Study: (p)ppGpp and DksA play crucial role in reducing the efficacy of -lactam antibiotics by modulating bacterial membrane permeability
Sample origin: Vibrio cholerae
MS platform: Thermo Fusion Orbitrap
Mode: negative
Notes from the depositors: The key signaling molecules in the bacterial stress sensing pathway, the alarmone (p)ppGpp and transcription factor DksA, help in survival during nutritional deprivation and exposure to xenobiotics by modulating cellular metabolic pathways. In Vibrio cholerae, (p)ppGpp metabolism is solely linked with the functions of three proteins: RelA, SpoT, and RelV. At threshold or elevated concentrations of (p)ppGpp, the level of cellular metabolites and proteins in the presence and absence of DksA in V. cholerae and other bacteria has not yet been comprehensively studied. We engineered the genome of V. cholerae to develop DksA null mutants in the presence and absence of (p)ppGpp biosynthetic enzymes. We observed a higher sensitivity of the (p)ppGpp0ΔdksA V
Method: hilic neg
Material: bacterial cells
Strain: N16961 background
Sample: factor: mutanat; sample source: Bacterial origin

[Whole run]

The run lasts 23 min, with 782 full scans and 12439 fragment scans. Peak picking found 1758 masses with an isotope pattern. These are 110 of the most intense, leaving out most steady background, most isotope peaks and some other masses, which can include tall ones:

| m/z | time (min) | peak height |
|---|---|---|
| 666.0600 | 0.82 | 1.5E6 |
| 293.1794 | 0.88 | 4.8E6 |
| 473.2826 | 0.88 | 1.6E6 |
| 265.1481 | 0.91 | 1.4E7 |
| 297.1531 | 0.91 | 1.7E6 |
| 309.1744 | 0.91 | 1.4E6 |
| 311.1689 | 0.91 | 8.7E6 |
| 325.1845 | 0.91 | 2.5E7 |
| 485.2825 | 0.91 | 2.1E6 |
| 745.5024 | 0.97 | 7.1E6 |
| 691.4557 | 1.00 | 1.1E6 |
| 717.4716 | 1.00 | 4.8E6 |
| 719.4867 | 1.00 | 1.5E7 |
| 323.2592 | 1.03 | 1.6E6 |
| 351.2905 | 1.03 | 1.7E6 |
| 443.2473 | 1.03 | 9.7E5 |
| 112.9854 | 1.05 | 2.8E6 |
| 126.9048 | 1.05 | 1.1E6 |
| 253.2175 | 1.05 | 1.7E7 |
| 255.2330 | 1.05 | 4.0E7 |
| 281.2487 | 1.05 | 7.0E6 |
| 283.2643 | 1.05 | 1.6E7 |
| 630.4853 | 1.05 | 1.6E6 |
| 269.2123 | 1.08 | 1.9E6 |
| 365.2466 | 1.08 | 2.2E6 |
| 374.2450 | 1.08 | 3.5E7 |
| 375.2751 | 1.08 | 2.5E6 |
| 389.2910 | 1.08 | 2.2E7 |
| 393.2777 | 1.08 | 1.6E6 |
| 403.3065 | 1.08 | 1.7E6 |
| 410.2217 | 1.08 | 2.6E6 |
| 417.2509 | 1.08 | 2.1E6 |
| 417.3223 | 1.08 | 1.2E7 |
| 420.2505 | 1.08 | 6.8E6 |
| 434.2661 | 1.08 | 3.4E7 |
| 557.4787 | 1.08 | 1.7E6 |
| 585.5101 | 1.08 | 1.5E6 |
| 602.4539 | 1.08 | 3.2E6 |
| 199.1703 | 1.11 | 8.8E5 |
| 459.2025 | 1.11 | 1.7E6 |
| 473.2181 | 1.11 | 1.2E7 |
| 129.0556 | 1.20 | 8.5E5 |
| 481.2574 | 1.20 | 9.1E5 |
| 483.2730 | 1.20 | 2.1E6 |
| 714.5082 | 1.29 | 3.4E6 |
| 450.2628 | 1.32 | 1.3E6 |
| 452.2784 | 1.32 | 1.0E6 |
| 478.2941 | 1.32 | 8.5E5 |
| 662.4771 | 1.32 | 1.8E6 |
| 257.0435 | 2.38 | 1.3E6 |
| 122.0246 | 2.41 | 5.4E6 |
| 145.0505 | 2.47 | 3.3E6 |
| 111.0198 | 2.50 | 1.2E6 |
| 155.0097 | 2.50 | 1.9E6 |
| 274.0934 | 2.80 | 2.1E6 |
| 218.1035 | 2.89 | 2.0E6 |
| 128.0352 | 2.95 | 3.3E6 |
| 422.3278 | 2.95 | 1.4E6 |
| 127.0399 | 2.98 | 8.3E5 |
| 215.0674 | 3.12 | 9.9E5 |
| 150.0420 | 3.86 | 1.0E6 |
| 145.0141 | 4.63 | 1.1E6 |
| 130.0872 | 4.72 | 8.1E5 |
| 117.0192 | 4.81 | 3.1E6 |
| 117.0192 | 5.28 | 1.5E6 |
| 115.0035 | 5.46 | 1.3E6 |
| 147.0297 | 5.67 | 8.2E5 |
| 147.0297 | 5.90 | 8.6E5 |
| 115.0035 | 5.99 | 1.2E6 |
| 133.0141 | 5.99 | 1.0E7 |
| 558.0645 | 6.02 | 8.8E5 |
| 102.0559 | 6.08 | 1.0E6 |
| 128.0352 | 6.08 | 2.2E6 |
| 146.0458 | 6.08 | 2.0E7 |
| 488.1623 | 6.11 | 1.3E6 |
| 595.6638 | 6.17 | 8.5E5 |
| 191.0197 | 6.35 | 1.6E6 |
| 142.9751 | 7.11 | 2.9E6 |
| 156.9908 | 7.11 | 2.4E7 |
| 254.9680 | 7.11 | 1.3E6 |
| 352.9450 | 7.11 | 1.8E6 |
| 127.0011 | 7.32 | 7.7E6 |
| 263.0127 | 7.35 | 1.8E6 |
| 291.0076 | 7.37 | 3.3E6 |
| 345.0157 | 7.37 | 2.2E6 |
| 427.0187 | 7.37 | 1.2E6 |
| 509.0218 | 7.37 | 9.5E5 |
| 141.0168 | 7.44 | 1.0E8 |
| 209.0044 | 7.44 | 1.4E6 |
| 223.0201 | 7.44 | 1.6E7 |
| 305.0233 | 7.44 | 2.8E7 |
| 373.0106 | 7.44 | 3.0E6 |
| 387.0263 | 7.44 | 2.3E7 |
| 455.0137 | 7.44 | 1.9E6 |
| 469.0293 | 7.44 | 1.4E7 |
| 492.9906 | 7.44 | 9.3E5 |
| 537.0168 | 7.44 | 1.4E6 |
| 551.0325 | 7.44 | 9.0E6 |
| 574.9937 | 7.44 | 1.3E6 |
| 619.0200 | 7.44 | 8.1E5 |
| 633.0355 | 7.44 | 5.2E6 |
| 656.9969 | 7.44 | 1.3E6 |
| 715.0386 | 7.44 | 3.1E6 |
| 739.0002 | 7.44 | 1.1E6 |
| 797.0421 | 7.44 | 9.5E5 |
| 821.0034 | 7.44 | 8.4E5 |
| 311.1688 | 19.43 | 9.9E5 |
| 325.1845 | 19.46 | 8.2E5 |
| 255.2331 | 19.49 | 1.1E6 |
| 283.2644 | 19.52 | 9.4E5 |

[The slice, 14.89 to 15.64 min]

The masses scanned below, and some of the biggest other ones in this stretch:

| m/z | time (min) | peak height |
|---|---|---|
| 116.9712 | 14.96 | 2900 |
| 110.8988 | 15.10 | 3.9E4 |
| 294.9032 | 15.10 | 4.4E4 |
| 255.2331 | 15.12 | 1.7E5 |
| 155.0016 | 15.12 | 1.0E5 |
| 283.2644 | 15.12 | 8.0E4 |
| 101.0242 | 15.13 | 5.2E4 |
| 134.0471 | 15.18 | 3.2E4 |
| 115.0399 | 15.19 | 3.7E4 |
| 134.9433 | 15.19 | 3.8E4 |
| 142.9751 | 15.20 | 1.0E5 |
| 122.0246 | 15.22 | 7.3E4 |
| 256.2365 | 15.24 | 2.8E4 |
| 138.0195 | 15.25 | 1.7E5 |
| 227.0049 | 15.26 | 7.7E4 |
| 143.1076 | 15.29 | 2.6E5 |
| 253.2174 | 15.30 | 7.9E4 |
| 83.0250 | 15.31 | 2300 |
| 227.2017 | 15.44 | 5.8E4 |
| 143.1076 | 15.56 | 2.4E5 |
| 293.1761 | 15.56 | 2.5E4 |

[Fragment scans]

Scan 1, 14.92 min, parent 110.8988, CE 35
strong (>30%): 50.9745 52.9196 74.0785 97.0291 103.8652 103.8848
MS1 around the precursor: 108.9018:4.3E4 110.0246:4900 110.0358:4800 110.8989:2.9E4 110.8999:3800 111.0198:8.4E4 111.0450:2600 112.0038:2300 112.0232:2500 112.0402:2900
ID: Likely inorganic or metal-containing ion. The spectrum may be mixed.

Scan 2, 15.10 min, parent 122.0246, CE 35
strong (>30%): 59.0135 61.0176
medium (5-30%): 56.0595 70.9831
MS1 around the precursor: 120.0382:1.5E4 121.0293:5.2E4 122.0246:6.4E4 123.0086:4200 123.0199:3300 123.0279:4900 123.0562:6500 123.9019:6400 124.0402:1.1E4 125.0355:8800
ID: The ion is C6H4NO2-. This scan alone may not settle the call.

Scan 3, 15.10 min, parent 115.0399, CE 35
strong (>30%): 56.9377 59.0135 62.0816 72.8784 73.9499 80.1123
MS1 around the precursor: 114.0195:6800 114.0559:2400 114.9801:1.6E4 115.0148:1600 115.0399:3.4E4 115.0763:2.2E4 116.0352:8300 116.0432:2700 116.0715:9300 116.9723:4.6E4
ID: The ion is C5H7O3-. This scan alone may not settle the call. Much of the strong signal is not assigned to this ion. The spectrum may be mixed.

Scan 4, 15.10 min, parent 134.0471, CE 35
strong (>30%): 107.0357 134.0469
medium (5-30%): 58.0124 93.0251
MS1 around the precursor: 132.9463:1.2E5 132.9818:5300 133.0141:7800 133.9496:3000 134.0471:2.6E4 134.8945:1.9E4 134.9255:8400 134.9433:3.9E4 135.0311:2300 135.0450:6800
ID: The ion is C5H4N5-.

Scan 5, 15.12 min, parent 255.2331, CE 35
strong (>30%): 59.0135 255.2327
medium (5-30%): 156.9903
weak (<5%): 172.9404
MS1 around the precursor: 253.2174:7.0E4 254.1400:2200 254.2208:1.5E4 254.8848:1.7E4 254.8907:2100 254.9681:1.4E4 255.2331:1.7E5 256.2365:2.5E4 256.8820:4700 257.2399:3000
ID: Ion C16H31O2-, likely [M-H]- of C16H32O2; structure open.
Chance of each structure for C16H32O2 [M-H]-: Tetradecyl acetate, CCCCCCCCCCCCCCOC(C)=O, p=25%; tetradecan-2-yl acetate, CCCCCCCCCCCCC(C)OC(C)=O, p=4%; not listed, p=71%
Peak assignments: m/z 255.2327 precursor; m/z 59.0135 C2H3O2-

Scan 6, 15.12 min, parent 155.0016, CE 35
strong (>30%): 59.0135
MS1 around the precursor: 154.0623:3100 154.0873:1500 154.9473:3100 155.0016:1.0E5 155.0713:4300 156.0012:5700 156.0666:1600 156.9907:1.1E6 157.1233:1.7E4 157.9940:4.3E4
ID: Ion formula probably C3H7O5S-. The call may need more than this one scan.
Chance of each structure for C3H8O5S [M-H]-: LLQ, O=S(=O)(O)CC(O)CO, p=45%; 2,2-dihydroxypropane-1-sulfonic acid, CC(O)(O)CS(=O)(=O)O, p=3%; not listed, p=52%
Peak assignments: m/z 59.0135 C2H3O2- (loss of CH4O3S)

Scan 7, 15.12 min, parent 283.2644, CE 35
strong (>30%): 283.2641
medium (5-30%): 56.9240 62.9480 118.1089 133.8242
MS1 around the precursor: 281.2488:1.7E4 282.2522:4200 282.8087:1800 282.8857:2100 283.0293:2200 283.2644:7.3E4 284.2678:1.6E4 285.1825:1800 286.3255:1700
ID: Ion formula probably C18H35O2-.

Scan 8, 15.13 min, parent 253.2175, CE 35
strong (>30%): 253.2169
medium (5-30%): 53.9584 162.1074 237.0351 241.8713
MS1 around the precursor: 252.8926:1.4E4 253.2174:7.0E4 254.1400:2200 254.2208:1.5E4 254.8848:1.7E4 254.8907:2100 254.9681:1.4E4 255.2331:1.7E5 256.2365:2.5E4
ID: Ion formula probably C16H29O2-.

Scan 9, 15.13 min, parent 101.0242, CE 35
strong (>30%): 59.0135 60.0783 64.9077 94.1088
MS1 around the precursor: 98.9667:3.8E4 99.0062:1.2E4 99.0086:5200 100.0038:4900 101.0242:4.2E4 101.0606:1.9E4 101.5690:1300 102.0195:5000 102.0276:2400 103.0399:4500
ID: The ion is C4H5O3-. This scan alone may not settle the call. Much of the strong signal is not assigned to this ion.

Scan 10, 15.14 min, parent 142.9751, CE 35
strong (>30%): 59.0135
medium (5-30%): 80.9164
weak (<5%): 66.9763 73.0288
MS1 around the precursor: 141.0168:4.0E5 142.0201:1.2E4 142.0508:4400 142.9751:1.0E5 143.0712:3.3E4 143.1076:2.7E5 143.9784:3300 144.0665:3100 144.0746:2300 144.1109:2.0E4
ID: Ion formula probably C2H4ClO5-. Another ion of the same compound would help confirm this. The spectrum may be mixed.

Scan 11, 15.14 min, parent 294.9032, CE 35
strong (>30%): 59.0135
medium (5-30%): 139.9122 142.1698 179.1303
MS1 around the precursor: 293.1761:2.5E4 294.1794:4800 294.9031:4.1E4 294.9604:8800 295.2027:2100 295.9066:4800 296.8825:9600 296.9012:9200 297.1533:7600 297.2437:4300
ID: Probably not a sample metabolite as such: salt cluster ion, C4H6O8ClK2-. This scan alone may not settle the call.

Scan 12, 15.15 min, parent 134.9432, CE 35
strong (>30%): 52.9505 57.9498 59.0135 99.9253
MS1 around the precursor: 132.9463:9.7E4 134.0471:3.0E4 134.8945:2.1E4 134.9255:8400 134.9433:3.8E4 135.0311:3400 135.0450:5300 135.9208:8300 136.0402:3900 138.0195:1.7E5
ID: Likely inorganic or metal-containing ion. The spectrum may be mixed.

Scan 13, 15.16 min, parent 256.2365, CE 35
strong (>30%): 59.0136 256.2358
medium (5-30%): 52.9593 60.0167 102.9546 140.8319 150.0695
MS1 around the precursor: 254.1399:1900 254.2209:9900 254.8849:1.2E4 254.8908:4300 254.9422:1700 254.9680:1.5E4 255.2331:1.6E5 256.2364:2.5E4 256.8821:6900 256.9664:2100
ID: Ion C16H31O2-, likely [M-H]- of C16H32O2; structure open. What was isolated is the M+1 isotope of that ion.

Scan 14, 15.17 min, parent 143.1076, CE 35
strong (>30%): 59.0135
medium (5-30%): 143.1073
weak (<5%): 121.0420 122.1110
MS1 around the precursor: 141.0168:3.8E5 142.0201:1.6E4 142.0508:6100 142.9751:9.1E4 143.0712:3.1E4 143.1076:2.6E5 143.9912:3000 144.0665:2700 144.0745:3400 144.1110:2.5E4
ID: Ion C8H15O2-, likely [M-H]- of C8H16O2; structure open.
Chance of each structure for C8H16O2 [M-H]-: Hexyl acetate, CCCCCCOC(C)=O, p=25%; not listed, p=75%
Peak assignments: m/z 143.1073 precursor; m/z 59.0135 C2H3O2- (loss of C6H12)

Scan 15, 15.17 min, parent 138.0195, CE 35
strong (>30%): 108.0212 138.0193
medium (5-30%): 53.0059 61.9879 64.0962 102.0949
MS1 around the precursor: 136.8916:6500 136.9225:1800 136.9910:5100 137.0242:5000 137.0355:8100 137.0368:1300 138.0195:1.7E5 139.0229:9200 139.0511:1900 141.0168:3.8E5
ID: The ion is C6H4NO3-.

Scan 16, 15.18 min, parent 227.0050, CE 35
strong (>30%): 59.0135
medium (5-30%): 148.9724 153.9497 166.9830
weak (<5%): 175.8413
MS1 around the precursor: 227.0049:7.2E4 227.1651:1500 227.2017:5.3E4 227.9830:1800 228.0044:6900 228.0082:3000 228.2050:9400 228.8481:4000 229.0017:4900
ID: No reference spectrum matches. Tentative formulas, best first: C8H8N2O2PS- 0.13. Losses from the precursor: C2H4O2 to 166.9830.

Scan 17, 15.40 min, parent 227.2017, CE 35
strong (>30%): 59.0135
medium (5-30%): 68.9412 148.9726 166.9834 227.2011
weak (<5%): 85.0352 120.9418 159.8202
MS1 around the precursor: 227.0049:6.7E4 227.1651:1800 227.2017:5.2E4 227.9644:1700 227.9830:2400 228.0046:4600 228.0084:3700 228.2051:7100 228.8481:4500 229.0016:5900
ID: Ion C14H27O2-, likely [M-H]- of C14H28O2; structure open. Class: Fatty Acyls.
Chance of each structure for C14H28O2 [M-H]-: Dodecyl acetate, CCCCCCCCCCCCOC(C)=O, p=11%; Myristic acid, CCCCCCCCCCCCCC(=O)O, p=10%; not listed, p=79%
Peak assignments: m/z 227.2011 precursor; m/z 59.0135 C2H3O2-

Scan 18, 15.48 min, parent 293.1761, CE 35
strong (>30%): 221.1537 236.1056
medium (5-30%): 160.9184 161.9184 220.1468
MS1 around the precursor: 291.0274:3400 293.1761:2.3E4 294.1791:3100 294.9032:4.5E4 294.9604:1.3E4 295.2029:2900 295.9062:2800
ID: The ion is C17H25O4-. Class: Prenol lipids.
Peak assignments: m/z 236.1056 C13H16O4-•; m/z 221.1537 C14H21O2- (loss of C3H4O2); m/z 220.1468 C14H20O2-•

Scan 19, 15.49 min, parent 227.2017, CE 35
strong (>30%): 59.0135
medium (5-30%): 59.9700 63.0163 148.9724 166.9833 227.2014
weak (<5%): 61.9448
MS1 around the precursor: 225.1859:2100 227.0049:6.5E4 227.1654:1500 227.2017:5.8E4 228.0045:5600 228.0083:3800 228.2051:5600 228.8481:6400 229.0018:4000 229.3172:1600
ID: Ion C14H27O2-, likely [M-H]- of C14H28O2; structure open. Class: Fatty Acyls.
Chance of each structure for C14H28O2 [M-H]-: Dodecyl acetate, CCCCCCCCCCCCOC(C)=O, p=11%; Myristic acid, CCCCCCCCCCCCCC(=O)O, p=10%; not listed, p=79%
Peak assignments: m/z 227.2014 precursor; m/z 59.0135 C2H3O2-

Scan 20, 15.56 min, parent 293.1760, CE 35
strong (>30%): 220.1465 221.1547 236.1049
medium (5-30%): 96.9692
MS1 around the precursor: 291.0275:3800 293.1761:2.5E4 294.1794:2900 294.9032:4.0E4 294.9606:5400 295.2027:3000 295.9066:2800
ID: The ion is C17H25O4-.
Peak assignments: m/z 236.1049 C13H16O4-•; m/z 221.1547 C14H21O2- (loss of C3H4O2); m/z 220.1465 C14H20O2-•

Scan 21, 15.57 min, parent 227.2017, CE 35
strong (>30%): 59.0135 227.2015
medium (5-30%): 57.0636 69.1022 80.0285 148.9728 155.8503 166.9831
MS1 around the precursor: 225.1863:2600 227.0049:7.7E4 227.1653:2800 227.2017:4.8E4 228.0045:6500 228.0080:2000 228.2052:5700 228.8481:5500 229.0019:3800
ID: Ion C14H27O2-, likely [M-H]- of C14H28O2; structure open. Class: Fatty Acyls.
Chance of each structure for C14H28O2 [M-H]-: Dodecyl acetate, CCCCCCCCCCCCOC(C)=O, p=11%; Myristic acid, CCCCCCCCCCCCCC(=O)O, p=10%; not listed, p=79%
Peak assignments: m/z 227.2015 precursor; m/z 59.0135 C2H3O2-

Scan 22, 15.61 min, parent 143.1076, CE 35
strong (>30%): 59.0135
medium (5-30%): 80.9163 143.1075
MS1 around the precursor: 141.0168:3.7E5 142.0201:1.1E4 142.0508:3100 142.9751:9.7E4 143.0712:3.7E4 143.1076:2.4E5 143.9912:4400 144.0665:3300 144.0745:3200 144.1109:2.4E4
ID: The ion is C8H15O2-.
Peak assignments: m/z 143.1075 precursor; m/z 59.0135 C2H3O2- (loss of C6H12)

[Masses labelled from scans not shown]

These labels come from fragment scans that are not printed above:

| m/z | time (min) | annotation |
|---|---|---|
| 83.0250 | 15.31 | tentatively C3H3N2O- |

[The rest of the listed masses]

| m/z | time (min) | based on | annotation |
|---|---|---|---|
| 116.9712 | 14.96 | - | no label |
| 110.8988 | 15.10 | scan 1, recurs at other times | probably an inorganic or metal-containing ion (perhaps background, or a peak's tail) |
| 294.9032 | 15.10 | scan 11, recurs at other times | probably a salt cluster ion (perhaps background, or a peak's tail) |
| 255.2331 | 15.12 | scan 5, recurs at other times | probably C16H32O2 [M-H]- (perhaps background, or a peak's tail) |
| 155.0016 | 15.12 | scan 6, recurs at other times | tentatively C3H7O5S- (perhaps background, or a peak's tail) |
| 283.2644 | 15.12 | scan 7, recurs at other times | tentatively C18H35O2- (perhaps background, or a peak's tail) |
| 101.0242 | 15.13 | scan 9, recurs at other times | probably C4H5O3- (the spectrum may be mixed) (perhaps background, or a peak's tail) |
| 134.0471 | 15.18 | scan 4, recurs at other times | probably C5H4N5- (perhaps background, or a peak's tail) |
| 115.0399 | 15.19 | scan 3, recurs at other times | probably C5H7O3- (the spectrum may be mixed) (perhaps background, or a peak's tail) |
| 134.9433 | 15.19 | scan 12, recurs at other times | probably an inorganic or metal-containing ion (perhaps background, or a peak's tail) |
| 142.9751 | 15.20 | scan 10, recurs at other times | tentatively C2H4ClO5- (the spectrum may be mixed) (perhaps background, or a peak's tail) |
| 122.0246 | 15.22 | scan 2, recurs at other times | probably C6H4NO2- (perhaps background, or a peak's tail) |
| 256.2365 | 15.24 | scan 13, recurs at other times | perhaps an isotope peak of C16H31O2- (perhaps background, or a peak's tail) |
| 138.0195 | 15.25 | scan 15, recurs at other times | probably C6H4NO3- (perhaps background, or a peak's tail) |
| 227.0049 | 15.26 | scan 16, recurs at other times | no label (perhaps background, or a peak's tail) |
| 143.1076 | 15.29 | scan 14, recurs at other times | probably C8H16O2 [M-H]- (perhaps background, or a peak's tail) |
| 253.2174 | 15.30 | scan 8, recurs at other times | tentatively C16H29O2- (perhaps background, or a peak's tail) |
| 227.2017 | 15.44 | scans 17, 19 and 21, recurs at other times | probably C14H28O2 [M-H]- (perhaps background, or a peak's tail) |
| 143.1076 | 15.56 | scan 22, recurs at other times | C8H15O2- (perhaps background, or a peak's tail) |
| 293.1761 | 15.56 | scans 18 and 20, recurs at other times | C17H25O4- (perhaps background, or a peak's tail) |